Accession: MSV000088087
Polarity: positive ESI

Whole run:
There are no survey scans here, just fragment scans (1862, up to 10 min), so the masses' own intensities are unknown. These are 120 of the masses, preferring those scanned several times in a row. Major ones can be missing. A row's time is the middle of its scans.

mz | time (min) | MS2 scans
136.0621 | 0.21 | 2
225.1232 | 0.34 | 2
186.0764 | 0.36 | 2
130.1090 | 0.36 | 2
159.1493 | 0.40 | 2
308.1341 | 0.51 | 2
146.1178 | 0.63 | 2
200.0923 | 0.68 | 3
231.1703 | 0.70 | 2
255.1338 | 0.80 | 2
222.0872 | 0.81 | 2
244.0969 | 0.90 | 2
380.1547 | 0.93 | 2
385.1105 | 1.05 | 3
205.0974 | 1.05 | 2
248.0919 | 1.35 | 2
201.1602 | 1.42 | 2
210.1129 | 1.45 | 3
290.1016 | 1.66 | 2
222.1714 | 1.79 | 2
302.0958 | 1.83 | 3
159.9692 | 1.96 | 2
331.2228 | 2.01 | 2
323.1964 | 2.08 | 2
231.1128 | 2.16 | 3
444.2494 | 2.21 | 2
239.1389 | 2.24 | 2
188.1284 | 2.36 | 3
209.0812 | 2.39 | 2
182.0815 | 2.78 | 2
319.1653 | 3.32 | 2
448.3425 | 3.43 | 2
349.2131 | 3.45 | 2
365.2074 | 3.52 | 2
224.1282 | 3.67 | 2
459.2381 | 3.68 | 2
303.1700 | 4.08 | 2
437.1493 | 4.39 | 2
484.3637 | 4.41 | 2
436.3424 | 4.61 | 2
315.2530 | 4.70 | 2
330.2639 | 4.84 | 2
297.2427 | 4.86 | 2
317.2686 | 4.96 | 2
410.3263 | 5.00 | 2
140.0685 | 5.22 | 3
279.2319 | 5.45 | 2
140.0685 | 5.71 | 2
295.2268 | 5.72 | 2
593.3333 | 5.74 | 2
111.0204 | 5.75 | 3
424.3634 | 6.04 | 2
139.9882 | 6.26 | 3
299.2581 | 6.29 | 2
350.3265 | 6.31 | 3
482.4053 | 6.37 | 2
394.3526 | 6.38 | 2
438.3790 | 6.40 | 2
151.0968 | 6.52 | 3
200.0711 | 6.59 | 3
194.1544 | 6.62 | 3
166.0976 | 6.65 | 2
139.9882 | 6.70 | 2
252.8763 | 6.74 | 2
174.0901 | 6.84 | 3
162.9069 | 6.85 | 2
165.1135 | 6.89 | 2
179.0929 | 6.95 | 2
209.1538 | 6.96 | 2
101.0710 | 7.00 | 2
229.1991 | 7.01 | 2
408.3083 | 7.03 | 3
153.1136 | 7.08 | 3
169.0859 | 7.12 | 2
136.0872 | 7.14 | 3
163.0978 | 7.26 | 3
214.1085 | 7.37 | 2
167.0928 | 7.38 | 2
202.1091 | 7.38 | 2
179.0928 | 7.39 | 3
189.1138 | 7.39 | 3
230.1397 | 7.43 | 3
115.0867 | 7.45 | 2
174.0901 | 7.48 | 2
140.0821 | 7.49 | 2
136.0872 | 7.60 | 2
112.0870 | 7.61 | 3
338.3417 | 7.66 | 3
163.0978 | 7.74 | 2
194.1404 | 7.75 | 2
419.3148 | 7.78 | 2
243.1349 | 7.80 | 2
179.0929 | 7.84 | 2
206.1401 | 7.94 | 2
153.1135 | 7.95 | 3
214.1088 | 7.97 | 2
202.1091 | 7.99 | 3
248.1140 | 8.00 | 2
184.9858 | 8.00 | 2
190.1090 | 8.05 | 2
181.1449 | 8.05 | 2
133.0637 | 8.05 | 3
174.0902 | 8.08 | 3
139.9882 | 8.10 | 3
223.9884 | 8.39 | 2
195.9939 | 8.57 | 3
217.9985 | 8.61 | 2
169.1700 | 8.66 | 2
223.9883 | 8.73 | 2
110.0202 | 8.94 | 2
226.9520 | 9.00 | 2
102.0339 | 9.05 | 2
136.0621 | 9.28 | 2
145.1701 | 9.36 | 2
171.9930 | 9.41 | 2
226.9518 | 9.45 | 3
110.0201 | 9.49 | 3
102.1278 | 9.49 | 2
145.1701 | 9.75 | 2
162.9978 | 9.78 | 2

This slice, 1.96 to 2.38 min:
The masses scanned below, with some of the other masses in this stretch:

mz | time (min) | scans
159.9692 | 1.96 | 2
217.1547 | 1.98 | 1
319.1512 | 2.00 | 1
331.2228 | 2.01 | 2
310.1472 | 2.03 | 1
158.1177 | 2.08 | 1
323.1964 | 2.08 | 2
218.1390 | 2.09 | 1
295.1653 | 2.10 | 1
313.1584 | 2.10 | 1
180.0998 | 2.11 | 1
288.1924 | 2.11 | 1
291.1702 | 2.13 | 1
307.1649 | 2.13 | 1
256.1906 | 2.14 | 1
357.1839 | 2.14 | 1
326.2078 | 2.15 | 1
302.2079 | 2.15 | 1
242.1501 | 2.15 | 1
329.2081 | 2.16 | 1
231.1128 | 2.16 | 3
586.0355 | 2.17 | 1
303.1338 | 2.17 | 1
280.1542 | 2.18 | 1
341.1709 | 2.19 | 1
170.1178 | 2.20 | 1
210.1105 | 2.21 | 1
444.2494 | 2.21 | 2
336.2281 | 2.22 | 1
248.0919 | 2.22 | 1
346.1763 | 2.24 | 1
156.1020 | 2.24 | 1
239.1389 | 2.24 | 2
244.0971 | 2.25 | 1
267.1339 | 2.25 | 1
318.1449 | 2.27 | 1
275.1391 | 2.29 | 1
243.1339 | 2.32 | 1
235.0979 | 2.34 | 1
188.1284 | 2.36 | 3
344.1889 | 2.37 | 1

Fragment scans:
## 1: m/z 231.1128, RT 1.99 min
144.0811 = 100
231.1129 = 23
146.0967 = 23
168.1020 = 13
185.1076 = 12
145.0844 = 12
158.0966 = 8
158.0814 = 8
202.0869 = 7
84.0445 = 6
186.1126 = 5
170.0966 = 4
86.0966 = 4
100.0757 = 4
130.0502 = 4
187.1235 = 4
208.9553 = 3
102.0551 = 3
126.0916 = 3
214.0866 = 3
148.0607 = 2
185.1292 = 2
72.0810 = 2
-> Ion C13H15N2O2+, likely [M+H]+ of C13H14N2O2; structure open.
Peaks: 84.0445: C4H6NO+; 144.0811: C10H10N+ (C3H5NO2 lost); 146.0967: C10H12N+ (C3H3NO2 lost); 158.0966: C11H12N+ (C2H3NO2 lost); 170.0966: C12H12N+ (CH3NO2 lost); 185.1076: C12H13N2+ (CH2O2 lost); 202.0869: C12H12NO2+ (CH3N lost); 231.1129: C13H15N2O2+ precursor
Ranked candidates for C13H14N2O2 [M+H]+: CC1(C(=O)O)NCCc2c1[nH]c1ccccc21: 8%; CN1Cc2[nH]c3ccccc3c2CC1C(=O)O: 5%; Tetrahydroharman-3-carboxylic acid, CC1NC(C(=O)O)Cc2c1[nH]c1ccccc21: 5%; none of these: 82%

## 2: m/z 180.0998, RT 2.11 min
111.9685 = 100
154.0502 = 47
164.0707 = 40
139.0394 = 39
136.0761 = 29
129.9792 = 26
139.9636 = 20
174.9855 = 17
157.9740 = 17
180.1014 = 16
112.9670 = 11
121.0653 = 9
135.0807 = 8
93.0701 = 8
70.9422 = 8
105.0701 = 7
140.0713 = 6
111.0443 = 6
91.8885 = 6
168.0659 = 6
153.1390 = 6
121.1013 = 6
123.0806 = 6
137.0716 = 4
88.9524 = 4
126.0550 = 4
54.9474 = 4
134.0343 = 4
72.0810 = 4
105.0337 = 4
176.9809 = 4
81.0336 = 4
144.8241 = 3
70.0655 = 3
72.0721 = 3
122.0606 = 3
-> Tentative composition C8H15NNaO2+. This ion alone may not settle the call. Some main peaks are unassigned, so the spectrum may be mixed.

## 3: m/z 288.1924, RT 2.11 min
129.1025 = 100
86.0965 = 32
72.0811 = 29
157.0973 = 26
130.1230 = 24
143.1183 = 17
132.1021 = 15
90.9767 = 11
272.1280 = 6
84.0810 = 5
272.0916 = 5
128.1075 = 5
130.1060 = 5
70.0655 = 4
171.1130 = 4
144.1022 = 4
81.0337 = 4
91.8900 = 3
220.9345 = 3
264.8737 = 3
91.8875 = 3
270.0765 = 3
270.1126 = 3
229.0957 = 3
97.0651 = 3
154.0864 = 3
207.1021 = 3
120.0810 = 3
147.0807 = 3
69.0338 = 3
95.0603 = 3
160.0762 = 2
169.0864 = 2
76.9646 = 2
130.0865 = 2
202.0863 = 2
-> Ion C13H26N3O4+, likely [M+H]+ of C13H25N3O4; structure open. Likely class: Carboxylic acids and derivatives.
Peaks: 70.0655: C4H8N+; 72.0811: C4H10N+; 84.0810: C5H10N+; 86.0965: C5H12N+; 128.1075: C7H14NO+; 129.1025: C6H13N2O+; 130.1230: C7H16NO+; 132.1021: C6H14NO2+; 143.1183: C7H15N2O+; 157.0973: C7H13N2O2+; 171.1130: C8H15N2O2+
Ranked candidates for C13H25N3O4 [M+H]+: Gly-Val-Leu, CC(C)CC(NC(=O)C(NC(=O)CN)C(C)C)C(=O)O: 32%; Gly-Val-Ile, CCC(C)C(NC(=O)C(NC(=O)CN)C(C)C)C(=O)O: 7%; none of these: 61%

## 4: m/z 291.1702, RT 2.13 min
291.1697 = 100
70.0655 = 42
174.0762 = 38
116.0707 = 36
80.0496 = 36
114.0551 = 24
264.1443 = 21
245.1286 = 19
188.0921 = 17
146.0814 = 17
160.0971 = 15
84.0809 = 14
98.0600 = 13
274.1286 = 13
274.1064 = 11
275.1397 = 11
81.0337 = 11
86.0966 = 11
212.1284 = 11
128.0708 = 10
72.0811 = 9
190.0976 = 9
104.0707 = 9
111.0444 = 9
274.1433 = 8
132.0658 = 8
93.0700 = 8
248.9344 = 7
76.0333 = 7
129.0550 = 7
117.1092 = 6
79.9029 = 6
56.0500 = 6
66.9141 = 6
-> Tentative composition C16H23N2O3+.
Peaks: 56.0500: C3H6N+; 70.0655: C4H8N+; 72.0811: C4H10N+; 80.0496: C5H6N+; 81.0337: C5H5O+; 84.0809: C5H10N+; 86.0966: C5H12N+; 93.0700: C7H9+; 98.0600: C5H8NO+; 104.0707: C4H10NO2+; 111.0444: C6H7O2+; 114.0551: C5H8NO2+; 116.0707: C5H10NO2+; 128.0708: C6H10NO2+; 129.0550: C6H9O3+; 132.0658: C5H10NO3+; 146.0814: C6H12NO3+; 160.0971: C7H14NO3+; 212.1284: C11H18NO3+ (C5H5N lost); 245.1286: C14H17N2O2+ (C2H6O lost); 274.1433: C16H20NO3+ (NH3 lost); 275.1397: C15H19N2O3+ (CH4 lost); 291.1697: C16H23N2O3+ precursor

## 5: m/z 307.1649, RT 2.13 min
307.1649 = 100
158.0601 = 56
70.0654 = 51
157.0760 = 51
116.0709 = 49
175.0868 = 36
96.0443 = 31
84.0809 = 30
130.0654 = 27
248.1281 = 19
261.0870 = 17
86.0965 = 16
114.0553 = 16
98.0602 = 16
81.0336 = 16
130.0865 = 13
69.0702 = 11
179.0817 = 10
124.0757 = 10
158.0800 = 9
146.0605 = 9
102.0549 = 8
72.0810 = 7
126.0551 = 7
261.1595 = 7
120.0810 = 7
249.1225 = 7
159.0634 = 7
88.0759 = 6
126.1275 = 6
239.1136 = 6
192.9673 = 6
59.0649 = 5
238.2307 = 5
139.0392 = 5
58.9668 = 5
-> Ion C16H23N2O4+, likely [M+H]+ of C16H22N2O4; structure open. This scan alone may not settle the call.
Peaks: 69.0702: C5H9+; 70.0654: C4H8N+; 72.0810: C4H10N+; 81.0336: C5H5O+; 84.0809: C5H10N+; 86.0965: C5H12N+; 88.0759: C4H10NO+; 96.0443: C5H6NO+; 98.0602: C5H8NO+; 102.0549: C4H8NO2+; 114.0553: C5H8NO2+; 116.0709: C5H10NO2+; 120.0810: C8H10N+; 124.0757: C7H10NO+; 126.0551: C6H8NO2+; 126.1275: C8H16N+; 130.0654: C9H8N+; 130.0865: C6H12NO2+; 139.0392: C7H7O3+; 146.0605: C9H8NO+; 157.0760: C10H9N2+; 158.0601: C10H8NO+; 175.0868: C10H11N2O+; 179.0817: C9H11N2O2+; 248.1281: C14H18NO3+ (C2H5NO lost); 261.1595: C15H21N2O2+ (CH2O2 lost); 307.1649: C16H23N2O4+ precursor

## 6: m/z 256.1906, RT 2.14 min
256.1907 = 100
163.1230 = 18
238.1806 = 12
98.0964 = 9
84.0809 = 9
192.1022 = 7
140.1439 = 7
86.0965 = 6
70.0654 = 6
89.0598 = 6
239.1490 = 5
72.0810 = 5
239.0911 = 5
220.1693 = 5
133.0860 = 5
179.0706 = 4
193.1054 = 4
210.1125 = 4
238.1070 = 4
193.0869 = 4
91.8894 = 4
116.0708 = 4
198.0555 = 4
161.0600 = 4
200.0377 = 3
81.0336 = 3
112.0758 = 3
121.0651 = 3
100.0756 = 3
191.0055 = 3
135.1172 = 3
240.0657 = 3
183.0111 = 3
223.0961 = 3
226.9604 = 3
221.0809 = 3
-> Tentative composition C14H26NO3+.

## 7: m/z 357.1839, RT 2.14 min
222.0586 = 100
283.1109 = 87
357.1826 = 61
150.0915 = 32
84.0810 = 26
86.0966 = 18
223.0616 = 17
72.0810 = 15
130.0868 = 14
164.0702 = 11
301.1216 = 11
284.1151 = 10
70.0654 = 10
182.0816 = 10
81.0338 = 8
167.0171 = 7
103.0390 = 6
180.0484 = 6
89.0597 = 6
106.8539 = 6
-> Losses from the precursor: C4H8 to 301.1216. Small ions: 150.0915 C9H12NO+, 130.0868 C6H12NO2+, 103.0390 C4H7O3+, 89.0597 C4H9O2+, 86.0966 C5H12N+, 84.0810 C5H10N+, 81.0338 C5H5O+, 72.0810 C4H10N+, 70.0654 C4H8N+. Possible markers: 86.0966 (leucine or isoleucine immonium), 84.0810 (lysine or pipecolate immonium). Formula candidates: C17H29N2O4S+, score 0.09. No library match.

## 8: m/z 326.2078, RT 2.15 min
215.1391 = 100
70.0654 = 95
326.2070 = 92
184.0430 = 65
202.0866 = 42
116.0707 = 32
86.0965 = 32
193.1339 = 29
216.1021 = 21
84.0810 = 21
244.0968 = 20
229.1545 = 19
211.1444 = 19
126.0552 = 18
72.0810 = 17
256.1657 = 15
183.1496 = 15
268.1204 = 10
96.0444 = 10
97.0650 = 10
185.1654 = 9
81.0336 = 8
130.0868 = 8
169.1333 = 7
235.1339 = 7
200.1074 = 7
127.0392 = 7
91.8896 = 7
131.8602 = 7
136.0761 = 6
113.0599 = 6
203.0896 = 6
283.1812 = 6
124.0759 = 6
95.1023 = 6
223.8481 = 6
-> Tentative composition C16H28N3O4+. This ion alone may not settle the call.
Peaks: 70.0654: C4H8N+; 72.0810: C4H10N+; 81.0336: C5H5O+; 84.0810: C5H10N+; 86.0965: C5H12N+; 96.0444: C5H6NO+; 97.0650: C6H9O+; 113.0599: C6H9O2+; 116.0707: C5H10NO2+; 124.0759: C7H10NO+; 126.0552: C6H8NO2+; 127.0392: C6H7O3+; 130.0868: C6H12NO2+; 136.0761: C8H10NO+; 169.1333: C9H17N2O+; 183.1496: C10H19N2O+; 185.1654: C10H21N2O+; 193.1339: C11H17N2O+; 200.1074: C13H14NO+; 211.1444: C11H19N2O2+; 215.1391: C10H19N2O3+; 216.1021: C13H14NO2+; 229.1545: C11H21N2O3+ (C5H7NO lost); 235.1339: C14H19O3+ (C2H9N3O lost); 256.1657: C12H22N3O3+ (C4H6O lost); 326.2070: C16H28N3O4+ precursor

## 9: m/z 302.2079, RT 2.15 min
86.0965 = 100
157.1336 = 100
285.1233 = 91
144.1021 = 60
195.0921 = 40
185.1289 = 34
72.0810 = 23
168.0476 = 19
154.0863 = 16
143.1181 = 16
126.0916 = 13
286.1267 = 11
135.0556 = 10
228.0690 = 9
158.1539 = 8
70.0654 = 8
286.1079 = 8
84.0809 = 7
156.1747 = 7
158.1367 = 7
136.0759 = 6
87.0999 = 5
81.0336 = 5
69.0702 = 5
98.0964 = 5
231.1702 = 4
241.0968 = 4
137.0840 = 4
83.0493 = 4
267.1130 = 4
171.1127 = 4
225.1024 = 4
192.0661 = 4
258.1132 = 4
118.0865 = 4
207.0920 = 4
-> Ion C14H28N3O4+, likely [M+H]+ of C14H27N3O4; structure open. This scan alone may not settle the call.
Peaks: 69.0702: C5H9+; 70.0654: C4H8N+; 72.0810: C4H10N+; 81.0336: C5H5O+; 83.0493: C5H7O+; 84.0809: C5H10N+; 86.0965: C5H12N+; 98.0964: C6H12N+; 126.0916: C7H12NO+; 135.0556: C7H7N2O+; 136.0759: C8H10NO+; 143.1181: C7H15N2O+; 144.1021: C7H14NO2+; 154.0863: C8H12NO2+; 156.1747: C10H22N+; 157.1336: C8H17N2O+; 158.1539: C9H20NO+; 171.1127: C8H15N2O2+; 185.1289: C9H17N2O2+; 231.1702: C11H23N2O3+ (C3H5NO lost)

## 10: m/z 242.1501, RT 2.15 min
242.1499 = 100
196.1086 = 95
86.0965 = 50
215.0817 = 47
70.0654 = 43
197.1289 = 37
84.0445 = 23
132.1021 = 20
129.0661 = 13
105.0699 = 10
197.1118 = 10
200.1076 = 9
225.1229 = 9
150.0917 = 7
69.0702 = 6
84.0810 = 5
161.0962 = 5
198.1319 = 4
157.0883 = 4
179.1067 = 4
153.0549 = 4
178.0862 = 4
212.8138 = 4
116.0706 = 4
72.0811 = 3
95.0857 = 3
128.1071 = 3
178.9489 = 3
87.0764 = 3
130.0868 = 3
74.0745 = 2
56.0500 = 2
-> Composition C11H20N3O3+; not identified further. Likely class: Carboxylic acids and derivatives.
Peaks: 69.0702: C5H9+; 70.0654: C4H8N+; 84.0445: C4H6NO+; 84.0810: C5H10N+; 86.0965: C5H12N+; 105.0699: C8H9+; 129.0661: C5H9N2O2+; 132.1021: C6H14NO2+; 150.0917: C9H12NO+ (C2H8N2O2 lost); 153.0549: C8H9O3+ (C3H11N3 lost); 196.1086: C9H14N3O2+ (C2H6O lost); 197.1289: C10H17N2O2+ (CH3NO lost); 225.1229: C11H17N2O3+ (NH3 lost); 242.1499: C11H20N3O3+ precursor

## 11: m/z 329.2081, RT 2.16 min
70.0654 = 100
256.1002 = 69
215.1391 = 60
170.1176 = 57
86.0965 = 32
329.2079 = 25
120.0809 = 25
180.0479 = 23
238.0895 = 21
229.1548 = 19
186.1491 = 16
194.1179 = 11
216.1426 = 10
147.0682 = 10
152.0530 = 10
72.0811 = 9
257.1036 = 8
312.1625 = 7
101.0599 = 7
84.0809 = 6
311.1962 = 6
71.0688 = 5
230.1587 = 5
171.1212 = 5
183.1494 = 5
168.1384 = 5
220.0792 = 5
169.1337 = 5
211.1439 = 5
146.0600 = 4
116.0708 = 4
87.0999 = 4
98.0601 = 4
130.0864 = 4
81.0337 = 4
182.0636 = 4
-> Tentative composition C16H29N2O5+. This scan alone may not settle the call.
Peaks: 70.0654: C4H8N+; 72.0811: C4H10N+; 84.0809: C5H10N+; 86.0965: C5H12N+; 98.0601: C5H8NO+; 101.0599: C5H9O2+; 116.0708: C5H10NO2+; 120.0809: C8H10N+; 146.0600: C9H8NO+; 147.0682: C9H9NO+•; 168.1384: C10H18NO+; 169.1337: C9H17N2O+; 170.1176: C9H16NO2+; 183.1494: C10H19N2O+; 186.1491: C10H20NO2+; 194.1179: C11H16NO2+; 211.1439: C11H19N2O2+; 215.1391: C10H19N2O3+; 229.1548: C11H21N2O3+; 311.1962: C16H27N2O4+ (H2O lost); 329.2079: C16H29N2O5+ precursor

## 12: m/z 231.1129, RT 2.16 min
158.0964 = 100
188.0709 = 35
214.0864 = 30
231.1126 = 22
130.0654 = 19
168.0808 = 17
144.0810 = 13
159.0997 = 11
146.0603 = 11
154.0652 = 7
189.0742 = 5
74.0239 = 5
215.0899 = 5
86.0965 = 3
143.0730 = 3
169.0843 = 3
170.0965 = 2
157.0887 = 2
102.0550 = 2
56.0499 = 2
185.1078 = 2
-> Neutral formula C13H14N2O2 ([M+H]+); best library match Tetrahydroharman-3-carboxylic acid, SMILES CC1NC(C(=O)O)Cc2c1[nH]c1ccccc21.
Peaks: 56.0499: C3H6N+; 74.0239: C2H4NO2+; 102.0550: C4H8NO2+; 130.0654: C9H8N+ indolylmethyl (quinolinium); 144.0810: C10H10N+ (C3H5NO2 lost); 146.0603: C9H8NO+ (C4H7NO lost); 154.0652: C11H8N+ (C2H7NO2 lost); 158.0964: C11H12N+ (C2H3NO2 lost); 168.0808: C12H10N+ (CH5NO2 lost); 170.0965: C12H12N+ (CH3NO2 lost); 185.1078: C12H13N2+ (CH2O2 lost); 188.0709: C11H10NO2+ (C2H5N lost); 214.0864: C13H12NO2+ (NH3 lost); 231.1126: C13H15N2O2+ precursor

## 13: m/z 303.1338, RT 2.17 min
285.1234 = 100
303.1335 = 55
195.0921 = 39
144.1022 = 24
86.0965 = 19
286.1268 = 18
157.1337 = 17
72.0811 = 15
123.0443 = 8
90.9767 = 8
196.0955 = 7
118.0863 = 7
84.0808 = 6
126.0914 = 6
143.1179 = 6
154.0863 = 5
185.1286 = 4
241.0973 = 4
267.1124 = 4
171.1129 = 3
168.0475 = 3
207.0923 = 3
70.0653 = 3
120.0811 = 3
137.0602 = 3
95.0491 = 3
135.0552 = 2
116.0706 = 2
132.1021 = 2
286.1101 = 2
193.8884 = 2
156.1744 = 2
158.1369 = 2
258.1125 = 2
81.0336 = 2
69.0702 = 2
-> [M+H]+ of C16H18N2O4; best candidate, uncertain: Aspergillspin B, OCC(O)C(O)CC(O)c1nccc2c1[nH]c1ccccc12.
Peaks: 72.0811: C4H10N+; 84.0808: C5H10N+; 86.0965: C5H12N+; 118.0863: C5H12NO2+; 123.0443: C7H7O2+; 126.0914: C7H12NO+; 144.1022: C7H14NO2+; 154.0863: C8H12NO2+; 195.0921: C13H11N2+; 241.0973: C14H13N2O2+ (C2H6O2 lost); 285.1234: C16H17N2O3+ (H2O lost); 303.1335: C16H19N2O4+ precursor
Ranked candidates for C16H18N2O4 [M+H]+: Aspergillspin B, OCC(O)C(O)CC(O)c1nccc2c1[nH]c1ccccc12: 61%; none of these: 39%

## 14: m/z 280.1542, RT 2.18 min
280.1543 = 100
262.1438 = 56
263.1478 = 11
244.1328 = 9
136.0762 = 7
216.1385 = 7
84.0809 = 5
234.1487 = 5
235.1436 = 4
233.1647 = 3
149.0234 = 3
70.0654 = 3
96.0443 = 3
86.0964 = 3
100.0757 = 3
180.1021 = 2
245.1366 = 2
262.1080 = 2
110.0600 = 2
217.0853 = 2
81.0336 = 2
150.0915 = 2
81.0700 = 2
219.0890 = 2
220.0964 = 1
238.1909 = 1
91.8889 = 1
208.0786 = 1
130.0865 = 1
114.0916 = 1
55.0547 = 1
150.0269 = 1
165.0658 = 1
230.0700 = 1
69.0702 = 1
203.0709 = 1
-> Composition C15H22NO4+; not identified further.
Peaks: 70.0654: C4H8N+; 84.0809: C5H10N+; 86.0964: C5H12N+; 96.0443: C5H6NO+; 100.0757: C5H10NO+; 136.0762: C8H10NO+; 149.0234: C8H5O3+; 180.1021: C10H14NO2+; 216.1385: C14H18NO+ (CH2O2 + H2O lost); 234.1487: C14H20NO2+ (CH2O2 lost); 244.1328: C15H18NO2+ (2 H2O lost); 262.1438: C15H20NO3+ (H2O lost); 280.1543: C15H22NO4+ precursor

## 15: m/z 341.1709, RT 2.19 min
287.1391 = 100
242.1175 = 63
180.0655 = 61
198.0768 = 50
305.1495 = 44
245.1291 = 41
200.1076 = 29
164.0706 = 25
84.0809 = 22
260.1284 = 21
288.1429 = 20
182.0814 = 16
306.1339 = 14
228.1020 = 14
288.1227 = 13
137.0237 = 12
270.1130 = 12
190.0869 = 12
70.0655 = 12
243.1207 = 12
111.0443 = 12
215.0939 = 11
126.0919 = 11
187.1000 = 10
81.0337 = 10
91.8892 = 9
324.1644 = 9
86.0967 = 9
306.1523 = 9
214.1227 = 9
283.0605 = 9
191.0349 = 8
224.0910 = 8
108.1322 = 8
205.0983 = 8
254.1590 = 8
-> Ion C16H25N2O6+, likely [M+H]+ of C16H24N2O6; structure open.
Peaks: 70.0655: C4H8N+; 81.0337: C5H5O+; 84.0809: C5H10N+; 86.0967: C5H12N+; 111.0443: C6H7O2+; 126.0919: C7H12NO+; 137.0237: C7H5O3+; 164.0706: C9H10NO2+; 180.0655: C9H10NO3+; 182.0814: C9H12NO3+; 187.1000: C12H13NO+•; 190.0869: C11H12NO2+; 198.0768: C9H12NO4+; 200.1076: C13H14NO+; 205.0983: C11H13N2O2+; 214.1227: C14H16NO+; 215.0939: C13H13NO2+•; 224.0910: C11H14NO4+; 228.1020: C14H14NO2+; 242.1175: C15H16NO2+; 245.1291: C14H17N2O2+; 260.1284: C15H18NO3+; 270.1130: C16H16NO3+; 287.1391: C16H19N2O3+ (3 H2O lost); 288.1227: C16H18NO4+ (2 H2O + NH3 lost); 305.1495: C16H21N2O4+ (2 H2O lost); 306.1339: C16H20NO5+ (H2O + NH3 lost)

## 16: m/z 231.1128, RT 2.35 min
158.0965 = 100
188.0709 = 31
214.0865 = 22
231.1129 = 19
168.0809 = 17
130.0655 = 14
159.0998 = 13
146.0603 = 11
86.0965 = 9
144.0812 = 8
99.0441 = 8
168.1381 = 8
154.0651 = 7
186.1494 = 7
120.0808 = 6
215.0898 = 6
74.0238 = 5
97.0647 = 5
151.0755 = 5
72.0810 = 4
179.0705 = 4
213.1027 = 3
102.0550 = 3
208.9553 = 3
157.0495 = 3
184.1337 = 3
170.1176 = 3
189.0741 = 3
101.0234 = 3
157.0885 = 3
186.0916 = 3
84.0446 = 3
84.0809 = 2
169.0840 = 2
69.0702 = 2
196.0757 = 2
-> Formula C13H14N2O2, ion [M+H]+. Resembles Tetrahydroharman-3-carboxylic acid (c12ccccc1c1c([nH]2)C(C)NC(C(=O)O)C1) but not peak for peak; possibly an isomer.
Peaks: 74.0238: C2H4NO2+; 102.0550: C4H8NO2+; 130.0655: C9H8N+; 144.0812: C10H10N+ (C3H5NO2 lost); 146.0603: C9H8NO+ (C4H7NO lost); 154.0651: C11H8N+ (C2H7NO2 lost); 158.0965: C11H12N+ (C2H3NO2 lost); 168.0809: C12H10N+ (CH5NO2 lost); 188.0709: C11H10NO2+ (C2H5N lost); 196.0757: C13H10NO+ (H2O + NH3 lost); 214.0865: C13H12NO2+ (NH3 lost); 231.1129: C13H15N2O2+ precursor

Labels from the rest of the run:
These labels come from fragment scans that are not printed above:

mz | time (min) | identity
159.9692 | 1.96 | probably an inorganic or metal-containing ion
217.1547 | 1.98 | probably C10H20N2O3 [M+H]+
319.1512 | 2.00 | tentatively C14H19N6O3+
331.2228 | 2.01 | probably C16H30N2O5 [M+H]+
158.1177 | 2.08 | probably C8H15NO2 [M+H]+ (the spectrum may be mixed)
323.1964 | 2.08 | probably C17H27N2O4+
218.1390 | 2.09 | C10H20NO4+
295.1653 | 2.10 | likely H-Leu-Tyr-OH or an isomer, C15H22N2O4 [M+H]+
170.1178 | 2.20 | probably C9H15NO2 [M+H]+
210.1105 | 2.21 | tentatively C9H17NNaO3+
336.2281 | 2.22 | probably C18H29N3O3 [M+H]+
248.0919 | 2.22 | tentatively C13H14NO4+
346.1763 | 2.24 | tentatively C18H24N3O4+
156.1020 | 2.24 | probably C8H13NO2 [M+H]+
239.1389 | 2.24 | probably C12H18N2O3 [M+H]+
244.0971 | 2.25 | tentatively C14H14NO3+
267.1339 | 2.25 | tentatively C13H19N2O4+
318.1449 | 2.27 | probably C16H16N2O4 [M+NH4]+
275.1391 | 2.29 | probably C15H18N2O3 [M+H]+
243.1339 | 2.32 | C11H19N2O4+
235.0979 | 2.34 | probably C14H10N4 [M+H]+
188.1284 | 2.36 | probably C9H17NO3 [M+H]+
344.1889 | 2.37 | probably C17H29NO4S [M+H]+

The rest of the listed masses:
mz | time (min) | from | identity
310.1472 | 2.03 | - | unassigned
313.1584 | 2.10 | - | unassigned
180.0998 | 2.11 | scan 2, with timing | probably [M+Na]+ of the molecule that gives 158.1177 (C8H15NO2)
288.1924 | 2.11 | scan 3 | probably C13H25N3O4 [M+H]+
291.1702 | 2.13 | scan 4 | tentatively C16H23N2O3+
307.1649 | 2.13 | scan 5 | probably C16H22N2O4 [M+H]+
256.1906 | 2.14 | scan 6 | tentatively C14H26NO3+
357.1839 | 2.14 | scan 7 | unassigned
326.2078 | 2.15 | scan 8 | tentatively C16H28N3O4+
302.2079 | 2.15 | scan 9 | probably C14H27N3O4 [M+H]+
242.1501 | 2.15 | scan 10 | C11H20N3O3+
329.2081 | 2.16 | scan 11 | tentatively C16H29N2O5+
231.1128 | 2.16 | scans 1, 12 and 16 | putatively Tetrahydroharman-3-carboxylic acid, C13H14N2O2 [M+H]+
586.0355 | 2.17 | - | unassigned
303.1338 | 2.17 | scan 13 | tentatively Aspergillspin B, C16H18N2O4 [M+H]+
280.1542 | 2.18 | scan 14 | C15H22NO4+
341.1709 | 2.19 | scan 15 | probably C16H24N2O6 [M+H]+
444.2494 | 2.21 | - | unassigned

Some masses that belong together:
- At 2.08 min, 2 masses probably come from one molecule, C8H15NO2: 158.1177 [M+H]+ and 180.0998 [M+Na]+.